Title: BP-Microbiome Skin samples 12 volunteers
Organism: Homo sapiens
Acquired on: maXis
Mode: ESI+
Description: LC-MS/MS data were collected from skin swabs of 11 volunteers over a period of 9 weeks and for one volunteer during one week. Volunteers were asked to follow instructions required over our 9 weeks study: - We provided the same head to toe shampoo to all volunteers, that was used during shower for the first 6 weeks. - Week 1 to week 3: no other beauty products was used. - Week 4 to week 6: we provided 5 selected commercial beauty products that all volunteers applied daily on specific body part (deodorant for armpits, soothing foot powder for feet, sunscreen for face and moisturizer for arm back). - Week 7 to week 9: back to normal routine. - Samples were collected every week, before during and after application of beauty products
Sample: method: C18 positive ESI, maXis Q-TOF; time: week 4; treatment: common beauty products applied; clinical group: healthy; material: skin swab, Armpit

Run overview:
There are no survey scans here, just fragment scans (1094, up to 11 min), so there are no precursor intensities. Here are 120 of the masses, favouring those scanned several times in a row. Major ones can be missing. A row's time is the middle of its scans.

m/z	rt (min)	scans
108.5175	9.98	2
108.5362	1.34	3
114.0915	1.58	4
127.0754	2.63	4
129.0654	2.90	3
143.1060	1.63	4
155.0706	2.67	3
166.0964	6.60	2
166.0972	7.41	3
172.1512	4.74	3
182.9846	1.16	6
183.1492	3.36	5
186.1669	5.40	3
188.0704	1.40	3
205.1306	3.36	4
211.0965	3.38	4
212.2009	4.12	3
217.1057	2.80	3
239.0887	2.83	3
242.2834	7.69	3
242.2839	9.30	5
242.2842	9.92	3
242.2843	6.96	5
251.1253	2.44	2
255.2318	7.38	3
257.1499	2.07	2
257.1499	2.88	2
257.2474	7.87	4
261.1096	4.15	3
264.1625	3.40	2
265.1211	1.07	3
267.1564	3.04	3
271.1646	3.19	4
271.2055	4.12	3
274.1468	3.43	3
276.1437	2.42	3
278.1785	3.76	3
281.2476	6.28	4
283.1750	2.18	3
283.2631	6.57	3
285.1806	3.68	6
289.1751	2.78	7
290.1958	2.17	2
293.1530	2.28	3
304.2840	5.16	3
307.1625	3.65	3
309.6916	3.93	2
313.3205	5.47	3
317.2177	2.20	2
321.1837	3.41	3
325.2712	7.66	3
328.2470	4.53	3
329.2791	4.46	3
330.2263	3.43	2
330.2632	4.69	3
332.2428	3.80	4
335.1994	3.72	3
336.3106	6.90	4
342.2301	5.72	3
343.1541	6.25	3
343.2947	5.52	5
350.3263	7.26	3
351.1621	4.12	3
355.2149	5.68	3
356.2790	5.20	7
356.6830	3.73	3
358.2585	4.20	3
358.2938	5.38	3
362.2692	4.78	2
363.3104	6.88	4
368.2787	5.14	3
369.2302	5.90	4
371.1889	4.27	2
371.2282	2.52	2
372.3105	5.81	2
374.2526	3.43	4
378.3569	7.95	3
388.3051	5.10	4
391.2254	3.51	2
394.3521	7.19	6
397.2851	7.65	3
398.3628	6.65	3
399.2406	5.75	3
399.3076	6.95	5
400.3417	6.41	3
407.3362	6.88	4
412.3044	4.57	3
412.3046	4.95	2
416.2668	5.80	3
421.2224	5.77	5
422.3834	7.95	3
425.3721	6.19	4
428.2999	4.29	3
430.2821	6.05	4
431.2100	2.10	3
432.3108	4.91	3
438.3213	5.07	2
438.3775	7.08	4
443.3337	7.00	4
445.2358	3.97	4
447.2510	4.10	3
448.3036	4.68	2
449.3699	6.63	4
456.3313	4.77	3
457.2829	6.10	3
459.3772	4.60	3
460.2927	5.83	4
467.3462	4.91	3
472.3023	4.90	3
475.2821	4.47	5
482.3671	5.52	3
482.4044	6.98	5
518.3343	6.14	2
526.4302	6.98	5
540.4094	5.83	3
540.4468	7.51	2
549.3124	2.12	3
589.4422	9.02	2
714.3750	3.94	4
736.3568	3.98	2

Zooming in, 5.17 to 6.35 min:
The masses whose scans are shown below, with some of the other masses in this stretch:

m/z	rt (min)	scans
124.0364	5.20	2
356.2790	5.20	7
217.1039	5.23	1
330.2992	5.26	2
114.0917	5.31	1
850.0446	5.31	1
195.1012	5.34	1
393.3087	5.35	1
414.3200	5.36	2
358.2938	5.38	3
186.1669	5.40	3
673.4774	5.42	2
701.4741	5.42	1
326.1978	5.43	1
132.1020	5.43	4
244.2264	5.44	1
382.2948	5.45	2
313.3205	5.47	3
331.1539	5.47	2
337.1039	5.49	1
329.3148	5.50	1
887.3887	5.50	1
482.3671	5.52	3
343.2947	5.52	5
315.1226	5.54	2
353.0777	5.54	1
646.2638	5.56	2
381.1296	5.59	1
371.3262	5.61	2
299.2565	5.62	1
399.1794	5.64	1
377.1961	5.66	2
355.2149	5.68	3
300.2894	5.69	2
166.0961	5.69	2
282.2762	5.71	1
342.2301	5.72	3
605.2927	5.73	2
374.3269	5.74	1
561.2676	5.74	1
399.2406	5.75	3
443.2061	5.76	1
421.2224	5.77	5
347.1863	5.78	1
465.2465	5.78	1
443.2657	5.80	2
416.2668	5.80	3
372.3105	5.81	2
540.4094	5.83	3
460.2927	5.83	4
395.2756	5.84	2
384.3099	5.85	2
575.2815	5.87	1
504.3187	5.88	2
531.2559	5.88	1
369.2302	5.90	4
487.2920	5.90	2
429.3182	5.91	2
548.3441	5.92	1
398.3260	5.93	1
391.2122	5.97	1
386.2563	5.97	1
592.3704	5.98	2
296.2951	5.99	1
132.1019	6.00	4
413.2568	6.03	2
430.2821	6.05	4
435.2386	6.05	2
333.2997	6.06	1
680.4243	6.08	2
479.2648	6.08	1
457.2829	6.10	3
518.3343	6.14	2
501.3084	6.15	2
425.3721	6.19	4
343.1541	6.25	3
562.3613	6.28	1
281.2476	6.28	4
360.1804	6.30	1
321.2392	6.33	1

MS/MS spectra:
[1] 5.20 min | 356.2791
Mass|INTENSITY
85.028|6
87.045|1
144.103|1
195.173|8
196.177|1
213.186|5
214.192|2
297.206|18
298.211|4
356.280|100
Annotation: Ion formula C20H38NO4+; adduct and structure open. Class: Fatty Acyls.
Peaks: 356.280: C20H38NO4+ (precursor) | 297.206: C17H29O4+ (C3H9N lost) | 213.186: C13H25O2+ (C7H13NO2 lost) | 195.173: C13H23O+ (C7H15NO3 lost) | 144.103: C7H14NO2+ | 87.045: C4H7O2+ | 85.028: C4H5O2+

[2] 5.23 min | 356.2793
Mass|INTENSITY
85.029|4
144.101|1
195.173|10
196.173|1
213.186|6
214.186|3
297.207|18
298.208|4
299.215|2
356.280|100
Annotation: Ion formula C20H38NO4+; adduct and structure open. Class: Fatty Acyls.
Peaks: 356.280: C20H38NO4+ (precursor) | 297.207: C17H29O4+ (C3H9N lost) | 213.186: C13H25O2+ (C7H13NO2 lost) | 195.173: C13H23O+ (C7H15NO3 lost) | 144.101: C7H14NO2+ | 85.029: C4H5O2+

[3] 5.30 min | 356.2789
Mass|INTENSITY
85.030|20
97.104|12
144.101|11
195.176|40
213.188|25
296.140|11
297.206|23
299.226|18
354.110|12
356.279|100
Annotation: [M+H]+ of CAR 13:1, C20H37NO4 (rule-based lipid annotation).
Peaks: 356.279: C20H38NO4+ (precursor) | 297.206: C17H29O4+ (C3H9N lost) | 144.101: C7H14NO2+ | 85.030: C4H5O2+

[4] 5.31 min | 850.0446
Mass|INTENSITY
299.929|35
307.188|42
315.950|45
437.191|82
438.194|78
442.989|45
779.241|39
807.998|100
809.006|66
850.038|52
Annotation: Precursor loses C3H6 to 807.998.

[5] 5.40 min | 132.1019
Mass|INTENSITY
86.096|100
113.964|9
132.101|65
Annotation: Likely formula C6H13NO2 ([M+H]+, ion C6H14NO2+). Class: Carboxylic acids and derivatives.
Structure candidates for C6H13NO2 [M+H]+, most likely first: 23% Leucine, CC(C)CC(N)C(=O)O | 10% Isoleucine, CCC(C)C(N)C(=O)O | 67% none of these
Peaks: 132.101: C6H14NO2+ (precursor) | 86.096: C5H12N+ (CH2O2 lost)

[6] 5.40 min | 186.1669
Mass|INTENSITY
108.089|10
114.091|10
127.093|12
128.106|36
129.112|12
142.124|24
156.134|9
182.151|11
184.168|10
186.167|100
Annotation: Precursor loses C3H9N to 127.093.

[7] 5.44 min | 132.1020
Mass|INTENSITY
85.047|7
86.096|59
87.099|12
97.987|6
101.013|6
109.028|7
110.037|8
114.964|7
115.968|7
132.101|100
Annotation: Likely formula C6H13NO2 ([M+H]+, ion C6H14NO2+). Class: Carboxylic acids and derivatives.
Structure candidates for C6H13NO2 [M+H]+, most likely first: 26% Leucine, CC(C)CC(N)C(=O)O | 5% Isoleucine, CCC(C)C(N)C(=O)O | 69% none of these
Peaks: 132.101: C6H14NO2+ (precursor) | 86.096: C5H12N+ (CH2O2 lost)

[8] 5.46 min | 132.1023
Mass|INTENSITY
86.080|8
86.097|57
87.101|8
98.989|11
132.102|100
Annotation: Likely formula C6H13NO2 ([M+H]+, ion C6H14NO2+). Class: Carboxylic acids and derivatives.
Structure candidates for C6H13NO2 [M+H]+, most likely first: 26% Leucine, CC(C)CC(N)C(=O)O | 4% Isoleucine, CCC(C)C(N)C(=O)O | 70% none of these
Peaks: 132.102: C6H14NO2+ (precursor) | 86.097: C5H12N+ (CH2O2 lost)

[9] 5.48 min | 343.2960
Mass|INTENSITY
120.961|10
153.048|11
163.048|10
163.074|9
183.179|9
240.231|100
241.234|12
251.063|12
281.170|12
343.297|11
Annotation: Ion formula C19H39N2O3+; adduct and structure open. Class: Carboxylic acids and derivatives.
Peaks: 343.297: C19H39N2O3+ (precursor) | 240.231: C15H30NO+ (C4H9NO2 lost)

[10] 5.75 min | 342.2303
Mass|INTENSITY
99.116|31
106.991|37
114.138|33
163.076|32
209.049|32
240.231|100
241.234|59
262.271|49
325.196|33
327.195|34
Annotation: Precursor loses SO3 to 262.271. Fragments with one fitting formula: 99.116 C7H15+.

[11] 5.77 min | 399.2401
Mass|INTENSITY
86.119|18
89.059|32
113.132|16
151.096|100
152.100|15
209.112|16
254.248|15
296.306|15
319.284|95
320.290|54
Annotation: Tentatively 2-[2-(2-dodecoxyethoxy)ethoxy]ethyl hydrogen sulfate, CCCCCCCCCCCCOCCOCCOCCOS(=O)(=O)O or a related isomer (C18H38O7S, [M+H]+).

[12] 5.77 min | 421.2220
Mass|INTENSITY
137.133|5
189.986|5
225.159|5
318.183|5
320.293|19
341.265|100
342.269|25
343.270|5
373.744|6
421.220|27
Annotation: Appears at about the same time as scan 11, and the two masses fit one molecule, C18H38O7S, as [M+H]+ there and [M+Na]+ here. So this ion is probably C18H38NaO7S+.
Structure candidates for C18H38O7S [M+Na]+, most likely first: 38% 2-[2-(2-dodecoxyethoxy)ethoxy]ethyl hydrogen sulfate, CCCCCCCCCCCCOCCOCCOCCOS(=O)(=O)O | 62% none of these
Peaks: 421.220: C18H38NaO7S+ (precursor) | 341.265: C18H38NaO4+ (SO3 lost) | 137.133: C10H17+

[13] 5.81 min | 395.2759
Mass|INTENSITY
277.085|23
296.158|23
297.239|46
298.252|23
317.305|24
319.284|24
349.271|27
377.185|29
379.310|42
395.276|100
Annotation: Tentative composition C21H40NaO5+. Another ion of the same compound would help confirm this.

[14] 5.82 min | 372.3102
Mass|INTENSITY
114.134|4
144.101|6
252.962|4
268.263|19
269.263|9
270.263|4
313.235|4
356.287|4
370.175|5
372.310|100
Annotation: Tentative composition C21H42NO4+. A better scan would help confirm this.

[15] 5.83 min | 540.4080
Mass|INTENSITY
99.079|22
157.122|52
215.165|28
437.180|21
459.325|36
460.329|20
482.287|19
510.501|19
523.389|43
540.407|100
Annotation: Ion formula C27H58NO9+; adduct and structure open. A better scan would help confirm this. Some main peaks are unassigned, so the spectrum may be mixed.

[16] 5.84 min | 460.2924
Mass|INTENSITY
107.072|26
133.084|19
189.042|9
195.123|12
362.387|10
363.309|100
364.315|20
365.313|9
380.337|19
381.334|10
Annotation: Precursor loses SO3 to 380.337.

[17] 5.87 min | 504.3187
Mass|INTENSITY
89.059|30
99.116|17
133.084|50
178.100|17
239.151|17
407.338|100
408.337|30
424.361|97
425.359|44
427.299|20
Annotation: Tentative composition C22H50NO9S+. A better scan would help confirm this.

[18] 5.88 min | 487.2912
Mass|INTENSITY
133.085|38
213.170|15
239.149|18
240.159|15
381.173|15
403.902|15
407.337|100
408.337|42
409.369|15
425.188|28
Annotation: Precursor loses SO3 to 407.337.

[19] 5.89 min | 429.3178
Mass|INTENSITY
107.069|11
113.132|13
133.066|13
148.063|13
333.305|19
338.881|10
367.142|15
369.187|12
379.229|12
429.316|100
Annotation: Fragments with one fitting formula: 113.132 C8H17+, 107.069 C4H11O3+.

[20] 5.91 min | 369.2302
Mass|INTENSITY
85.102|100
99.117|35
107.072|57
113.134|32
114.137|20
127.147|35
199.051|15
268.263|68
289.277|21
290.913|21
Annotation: Fragments with one fitting formula: 127.147 C9H19+, 99.117 C7H15+, 85.102 C6H13+.

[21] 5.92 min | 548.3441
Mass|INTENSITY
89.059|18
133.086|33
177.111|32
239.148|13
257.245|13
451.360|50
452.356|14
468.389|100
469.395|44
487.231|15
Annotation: Tentative composition C24H54NO10S+. A better scan would help confirm this.
Peaks: 452.356: C23H50NO7+ (CH4O3S lost) | 451.360: C24H51O7+ (H3NO3S lost) | 257.245: C16H33O2+ | 239.148: C10H23O6+ | 177.111: C8H17O4+ | 133.086: C6H13O3+ | 89.059: C4H9O2+

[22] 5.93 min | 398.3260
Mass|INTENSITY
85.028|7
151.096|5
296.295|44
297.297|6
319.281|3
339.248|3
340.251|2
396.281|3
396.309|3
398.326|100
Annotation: Tentative composition C23H44NO4+. A better scan would help confirm this.
Peaks: 398.326: C23H44NO4+ (precursor) | 340.251: C19H34NO4+ (C4H10 lost) | 319.281: C18H39O4+ (C5H5N lost) | 296.295: C19H38NO+ (C4H6O3 lost) | 151.096: C6H15O4+ | 85.028: C4H5O2+

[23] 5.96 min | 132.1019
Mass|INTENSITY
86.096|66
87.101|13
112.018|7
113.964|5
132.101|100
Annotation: Likely formula C6H13NO2 ([M+H]+, ion C6H14NO2+). Class: Carboxylic acids and derivatives.
Structure candidates for C6H13NO2 [M+H]+, most likely first: 31% Leucine, CC(C)CC(N)C(=O)O | 7% Isoleucine, CCC(C)C(N)C(=O)O | 62% none of these
Peaks: 132.101: C6H14NO2+ (precursor) | 86.096: C5H12N+ (CH2O2 lost)

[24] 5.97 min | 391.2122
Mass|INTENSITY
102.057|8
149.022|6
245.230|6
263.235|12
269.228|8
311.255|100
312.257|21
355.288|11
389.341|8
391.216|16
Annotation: Tentative composition C17H36NaO6S+. A better scan would help confirm this.
Structure candidates for C17H36O6S [M+Na]+, most likely first: 26% 2-(2-tridecoxyethoxy)ethyl hydrogen sulfate, CCCCCCCCCCCCCOCCOCCOS(=O)(=O)O | 74% none of these
Peaks: 391.216: C17H36NaO6S+ (precursor) | 311.255: C17H36NaO3+ (SO3 lost) | 263.235: C16H32NaO+ (CH4O5S lost) | 245.230: C15H33S+ (C2H3NaO6 lost)

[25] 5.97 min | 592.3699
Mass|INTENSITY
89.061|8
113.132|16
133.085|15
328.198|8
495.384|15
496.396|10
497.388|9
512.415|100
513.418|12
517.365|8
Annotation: Tentative composition C26H58NO11S+. A better scan would help confirm this.

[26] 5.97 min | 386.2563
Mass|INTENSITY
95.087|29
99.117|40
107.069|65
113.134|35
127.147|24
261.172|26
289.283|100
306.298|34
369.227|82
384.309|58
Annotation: Candidate ion formulas, none certain: C20H37ClN3O2+, score 0.09. Precursor loses SO3 to 306.298. Fragments with one fitting formula: 127.147 C9H19+, 107.069 C4H11O3+, 99.117 C7H15+, 95.087 C7H11+.

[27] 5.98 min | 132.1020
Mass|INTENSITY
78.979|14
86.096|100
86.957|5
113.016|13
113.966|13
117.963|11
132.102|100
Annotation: Likely formula C6H13NO2 ([M+H]+, ion C6H14NO2+). Class: Carboxylic acids and derivatives.
Structure candidates for C6H13NO2 [M+H]+, most likely first: 14% Isoleucine, CCC(C)C(N)C(=O)O | 6% Leucine, CC(C)CC(N)C(=O)O | 80% none of these
Peaks: 132.102: C6H14NO2+ (precursor) | 86.096: C5H12N+ (CH2O2 lost)

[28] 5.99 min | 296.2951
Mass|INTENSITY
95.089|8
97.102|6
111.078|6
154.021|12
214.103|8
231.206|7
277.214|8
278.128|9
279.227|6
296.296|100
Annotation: Tentative composition C19H38NO+. A better scan would help confirm this.

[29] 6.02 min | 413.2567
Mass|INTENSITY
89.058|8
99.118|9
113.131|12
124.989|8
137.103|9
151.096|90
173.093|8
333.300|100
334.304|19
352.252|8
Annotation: [M+H]+ of C19H40O7S; probably 2-[2-(2-tridecoxyethoxy)ethoxy]ethyl hydrogen sulfate, CCCCCCCCCCCCCOCCOCCOCCOS(=O)(=O)O or a near isomer.
Peaks: 333.300: C19H41O4+ (SO3 lost) | 151.096: C6H15O4+ | 113.131: C8H17+

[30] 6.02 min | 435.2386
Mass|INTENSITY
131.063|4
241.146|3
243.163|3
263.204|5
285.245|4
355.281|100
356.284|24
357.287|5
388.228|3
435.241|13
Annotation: Appears at about the same time as scan 29, and the two masses fit one molecule, C19H40O7S, as [M+H]+ there and [M+Na]+ here. The ion is then C19H40NaO7S+.
Structure candidates for C19H40O7S [M+Na]+, most likely first: 40% 2-[2-(2-tridecoxyethoxy)ethoxy]ethyl hydrogen sulfate, CCCCCCCCCCCCCOCCOCCOCCOS(=O)(=O)O | 60% none of these
Peaks: 435.241: C19H40NaO7S+ (precursor) | 355.281: C19H40NaO4+ (SO3 lost) | 263.204: C14H31O2S+ (C5H9NaO5 lost)

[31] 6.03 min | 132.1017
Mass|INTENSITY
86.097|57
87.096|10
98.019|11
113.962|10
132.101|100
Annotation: Likely formula C6H13NO2 ([M+H]+, ion C6H14NO2+). Class: Carboxylic acids and derivatives.
Structure candidates for C6H13NO2 [M+H]+, most likely first: 31% Leucine, CC(C)CC(N)C(=O)O | 7% Isoleucine, CCC(C)C(N)C(=O)O | 62% none of these
Peaks: 132.101: C6H14NO2+ (precursor) | 86.097: C5H12N+ (CH2O2 lost)

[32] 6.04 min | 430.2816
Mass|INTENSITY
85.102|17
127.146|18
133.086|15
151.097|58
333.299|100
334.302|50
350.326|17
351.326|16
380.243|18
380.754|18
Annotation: Appears at about the same time as scan 29, and together they fit one molecule, C19H40O7S, as [M+H]+ there and [M+NH4]+ here. Tentatively 2-[2-(2-tridecoxyethoxy)ethoxy]ethyl hydrogen sulfate, CCCCCCCCCCCCCOCCOCCOCCOS(=O)(=O)O or a related isomer (C19H40O7S, [M+NH4]+). Class: Organic sulfuric acids and derivatives. A better scan would help confirm this.
Peaks: 380.243: C18H38NO5S+ | 333.299: C19H41O4+ (H3NO3S lost) | 151.097: C6H15O4+ | 133.086: C6H13O3+ | 85.102: C6H13+

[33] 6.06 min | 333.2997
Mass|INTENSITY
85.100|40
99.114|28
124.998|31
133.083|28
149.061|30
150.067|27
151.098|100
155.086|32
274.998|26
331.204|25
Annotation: Likely formula C19H40O4 ([M+H]+, ion C19H41O4+). Some main peaks are unassigned, so the spectrum may be mixed.

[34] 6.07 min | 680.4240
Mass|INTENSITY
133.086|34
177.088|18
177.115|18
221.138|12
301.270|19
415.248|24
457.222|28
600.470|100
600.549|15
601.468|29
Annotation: Precursor loses SO3 to 600.470.

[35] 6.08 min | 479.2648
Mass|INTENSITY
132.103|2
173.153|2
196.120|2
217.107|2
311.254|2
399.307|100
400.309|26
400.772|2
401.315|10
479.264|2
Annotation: [M+Na]+ of C21H44O8S; probably CCCCCCCCCCCCCOCCOCCOCCOCCOS(=O)(=O)O or a near isomer.
Peaks: 479.264: C21H44NaO8S+ (precursor) | 399.307: C21H44NaO5+ (SO3 lost)

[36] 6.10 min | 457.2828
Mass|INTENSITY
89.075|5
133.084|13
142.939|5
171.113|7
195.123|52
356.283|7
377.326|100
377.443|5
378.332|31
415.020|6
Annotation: Appears at about the same time as scan 35, and together they fit one molecule, C21H44O8S, as [M+Na]+ there and [M+H]+ here. [M+H]+ of C21H44O8S; probably CCCCCCCCCCCCCOCCOCCOCCOCCOS(=O)(=O)O or a near isomer. Another ion of the same compound would help confirm this.
Peaks: 377.326: C21H45O5+ (SO3 lost) | 195.123: C8H19O5+

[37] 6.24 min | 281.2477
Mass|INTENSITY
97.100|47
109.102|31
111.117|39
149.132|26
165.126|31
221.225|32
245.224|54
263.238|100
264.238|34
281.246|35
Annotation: Ion formula C18H33O2+; adduct and structure open. Class: Fatty Acyls.
Peaks: 281.246: C18H33O2+ (precursor) | 263.238: C18H31O+ (H2O lost) | 245.224: C18H29+ (2 H2O lost) | 221.225: C16H29+ (C2H4O2 lost) | 165.126: C11H17O+ (C7H16O lost) | 149.132: C11H17+ (C7H16O2 lost) | 111.117: C8H15+ (C10H18O2 lost) | 109.102: C8H13+ (C10H20O2 lost) | 97.100: C7H13+ (C11H20O2 lost)

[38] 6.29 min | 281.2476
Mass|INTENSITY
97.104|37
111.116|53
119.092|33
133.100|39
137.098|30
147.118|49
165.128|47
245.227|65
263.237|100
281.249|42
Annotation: Ion formula C18H33O2+; adduct and structure open.
Peaks: 281.249: C18H33O2+ (precursor) | 263.237: C18H31O+ (H2O lost) | 245.227: C18H29+ (2 H2O lost) | 165.128: C11H17O+ (C7H16O lost) | 147.118: C11H15+ | 133.100: C10H13+ | 111.116: C8H15+ (C10H18O2 lost)

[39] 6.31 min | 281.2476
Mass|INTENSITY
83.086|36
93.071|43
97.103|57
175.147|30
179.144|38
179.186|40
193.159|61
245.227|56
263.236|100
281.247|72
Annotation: Ion formula C18H33O2+; adduct and structure open.
Peaks: 281.247: C18H33O2+ (precursor) | 263.236: C18H31O+ (H2O lost) | 245.227: C18H29+ (2 H2O lost) | 193.159: C13H21O+ (C5H12O lost) | 179.144: C12H19O+ (C6H14O lost) | 97.103: C7H13+ (C11H20O2 lost) | 93.071: C7H9+ (C11H24O2 lost) | 83.086: C6H11+ (C12H22O2 lost)

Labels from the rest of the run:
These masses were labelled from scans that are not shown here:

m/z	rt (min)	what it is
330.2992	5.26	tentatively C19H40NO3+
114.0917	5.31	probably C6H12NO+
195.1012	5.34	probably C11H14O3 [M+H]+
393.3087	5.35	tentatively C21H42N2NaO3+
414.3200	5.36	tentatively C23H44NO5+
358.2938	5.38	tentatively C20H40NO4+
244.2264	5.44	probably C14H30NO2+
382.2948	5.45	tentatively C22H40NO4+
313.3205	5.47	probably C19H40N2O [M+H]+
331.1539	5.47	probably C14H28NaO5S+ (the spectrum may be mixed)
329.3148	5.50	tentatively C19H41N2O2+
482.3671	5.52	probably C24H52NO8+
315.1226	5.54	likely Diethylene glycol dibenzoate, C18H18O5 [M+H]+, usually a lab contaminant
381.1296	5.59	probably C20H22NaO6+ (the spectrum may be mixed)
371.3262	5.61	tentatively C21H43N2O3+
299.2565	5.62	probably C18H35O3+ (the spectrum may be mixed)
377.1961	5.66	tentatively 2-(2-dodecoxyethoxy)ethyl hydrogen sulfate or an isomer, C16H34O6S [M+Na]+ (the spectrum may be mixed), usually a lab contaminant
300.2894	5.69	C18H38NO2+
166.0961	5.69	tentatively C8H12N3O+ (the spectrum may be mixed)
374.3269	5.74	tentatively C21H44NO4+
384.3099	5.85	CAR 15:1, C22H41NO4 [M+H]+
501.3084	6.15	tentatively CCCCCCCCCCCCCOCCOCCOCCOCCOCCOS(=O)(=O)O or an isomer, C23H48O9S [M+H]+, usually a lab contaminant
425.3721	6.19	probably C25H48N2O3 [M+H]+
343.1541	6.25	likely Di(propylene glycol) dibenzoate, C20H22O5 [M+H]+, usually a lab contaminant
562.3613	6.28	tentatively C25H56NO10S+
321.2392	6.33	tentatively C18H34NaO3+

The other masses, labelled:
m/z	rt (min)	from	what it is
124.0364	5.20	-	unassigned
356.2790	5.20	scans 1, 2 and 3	CAR 13:1, C20H37NO4 [M+H]+
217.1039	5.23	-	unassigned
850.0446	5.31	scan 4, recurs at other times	unassigned (perhaps background, or a peak's tail)
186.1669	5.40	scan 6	unassigned
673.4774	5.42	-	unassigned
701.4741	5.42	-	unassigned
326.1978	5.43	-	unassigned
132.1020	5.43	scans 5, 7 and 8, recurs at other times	probably C6H13NO2 [M+H]+ (perhaps background, or a peak's tail)
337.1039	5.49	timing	probably [M+Na]+ of the molecule that gives 315.1226 (likely Diethylene glycol dibenzoate), usually a lab contaminant
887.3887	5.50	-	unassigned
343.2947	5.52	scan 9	C19H39N2O3+
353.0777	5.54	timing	probably [M+K]+ of the molecule that gives 315.1226 (likely Diethylene glycol dibenzoate), usually a lab contaminant
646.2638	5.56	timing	probably [2M+NH4]+ of the molecule that gives 315.1226 (likely Diethylene glycol dibenzoate), usually a lab contaminant
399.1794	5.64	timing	probably [M+2Na-H]+ of the molecule that gives 377.1961 (tentatively 2-(2-dodecoxyethoxy)ethyl hydrogen sulfate or an isomer), usually a lab contaminant
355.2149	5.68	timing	probably [M+H]+ of the molecule that gives 377.1961 (tentatively 2-(2-dodecoxyethoxy)ethyl hydrogen sulfate or an isomer), usually a lab contaminant
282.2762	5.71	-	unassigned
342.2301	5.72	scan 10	unassigned
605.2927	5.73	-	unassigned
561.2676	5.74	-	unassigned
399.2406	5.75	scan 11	tentatively 2-[2-(2-dodecoxyethoxy)ethoxy]ethyl hydrogen sulfate or an isomer, C18H38O7S [M+H]+, usually a lab contaminant
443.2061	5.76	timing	probably [M+2Na-H]+ of the molecule that gives 399.2406 (C18H38O7S), usually a lab contaminant
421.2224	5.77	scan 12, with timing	probably [M+Na]+ of the molecule that gives 399.2406 (C18H38O7S), usually a lab contaminant
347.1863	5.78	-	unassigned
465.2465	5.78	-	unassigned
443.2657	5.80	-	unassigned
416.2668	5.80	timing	probably [M+NH4]+ of the molecule that gives 399.2406 (C18H38O7S), usually a lab contaminant
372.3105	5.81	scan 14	tentatively C21H42NO4+
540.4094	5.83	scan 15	probably C27H58NO9+ (the spectrum may be mixed)
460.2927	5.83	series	probably a PEG-type polymer or detergent, in a series with steps of C2H4O
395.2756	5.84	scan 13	tentatively C21H40NaO5+
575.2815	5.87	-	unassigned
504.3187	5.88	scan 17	tentatively C22H50NO9S+, in a PEG-type series, so probably a contaminant
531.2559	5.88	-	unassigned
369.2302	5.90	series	probably a PEG-type polymer or detergent, in a series with steps of C2H4O
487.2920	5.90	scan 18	unassigned
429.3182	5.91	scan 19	unassigned
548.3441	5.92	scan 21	tentatively C24H54NO10S+, in a PEG-type series, so probably a contaminant
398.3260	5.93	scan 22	tentatively C23H44NO4+
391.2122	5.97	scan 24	tentatively C17H36NaO6S+
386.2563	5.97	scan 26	unassigned
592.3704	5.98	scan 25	tentatively C26H58NO11S+, in a PEG-type series, so probably a contaminant
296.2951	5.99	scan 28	tentatively C19H38NO+
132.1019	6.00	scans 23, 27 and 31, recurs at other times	probably C6H13NO2 [M+H]+ (perhaps background, or a peak's tail)
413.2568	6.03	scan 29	likely 2-[2-(2-tridecoxyethoxy)ethoxy]ethyl hydrogen sulfate or an isomer, C19H40O7S [M+H]+, usually a lab contaminant
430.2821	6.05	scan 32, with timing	probably [M+NH4]+ of the molecule that gives 413.2568 (C19H40O7S), usually a lab contaminant
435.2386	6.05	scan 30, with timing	probably [M+Na]+ of the molecule that gives 413.2568 (C19H40O7S), usually a lab contaminant
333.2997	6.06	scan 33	probably C19H40O4 [M+H]+ (the spectrum may be mixed)
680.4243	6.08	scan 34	unassigned
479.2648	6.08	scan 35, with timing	probably [M+Na]+ of the molecule that gives 457.2829 (likely CCCCCCCCCCCCCOCCOCCOCCOCCOS(=O)(=O)O or an isomer), usually a lab contaminant
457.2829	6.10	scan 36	likely CCCCCCCCCCCCCOCCOCCOCCOCCOS(=O)(=O)O or an isomer, C21H44O8S [M+H]+, usually a lab contaminant
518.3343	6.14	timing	probably [M+NH4]+ of the molecule that gives 501.3084 (tentatively CCCCCCCCCCCCCOCCOCCOCCOCCOCCOS(=O)(=O)O or an isomer), usually a lab contaminant
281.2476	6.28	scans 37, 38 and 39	C18H33O2+
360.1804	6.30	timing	probably [M+NH4]+ of the molecule that gives 343.1541 (likely Di(propylene glycol) dibenzoate), usually a lab contaminant

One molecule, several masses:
- At 5.54 min, 4 masses probably come from one molecule, likely Diethylene glycol dibenzoate (C18H18O5), usually a lab contaminant: 315.1226 [M+H]+, 337.1039 [M+Na]+, 353.0777 [M+K]+ and 646.2638 [2M+NH4]+.
- At 5.66 min, 3 masses probably come from one molecule, tentatively 2-(2-dodecoxyethoxy)ethyl hydrogen sulfate or an isomer (C16H34O6S), usually a lab contaminant: 377.1961 [M+Na]+, 355.2149 [M+H]+ and 399.1794 [M+2Na-H]+.
- At 5.75 min, 4 masses probably come from one molecule, tentatively 2-[2-(2-dodecoxyethoxy)ethoxy]ethyl hydrogen sulfate or an isomer (C18H38O7S), usually a lab contaminant: 399.2406 [M+H]+, 421.2224 [M+Na]+, 416.2668 [M+NH4]+ and 443.2061 [M+2Na-H]+.
- At 6.03 min, 3 masses probably come from one molecule, likely 2-[2-(2-tridecoxyethoxy)ethoxy]ethyl hydrogen sulfate or an isomer (C19H40O7S), usually a lab contaminant: 413.2568 [M+H]+, 435.2386 [M+Na]+ and 430.2821 [M+NH4]+.
- At 6.10 min, 2 masses probably come from one molecule, likely CCCCCCCCCCCCCOCCOCCOCCOCCOS(=O)(=O)O or an isomer (C21H44O8S), usually a lab contaminant: 457.2829 [M+H]+ and 479.2648 [M+Na]+.
- At 6.15 min, 2 masses probably come from one molecule, tentatively CCCCCCCCCCCCCOCCOCCOCCOCCOCCOS(=O)(=O)O or an isomer (C23H48O9S), usually a lab contaminant: 501.3084 [M+H]+ and 518.3343 [M+NH4]+.
- At 6.25 min, 2 masses probably come from one molecule, likely Di(propylene glycol) dibenzoate (C20H22O5), usually a lab contaminant: 343.1541 [M+H]+ and 360.1804 [M+NH4]+.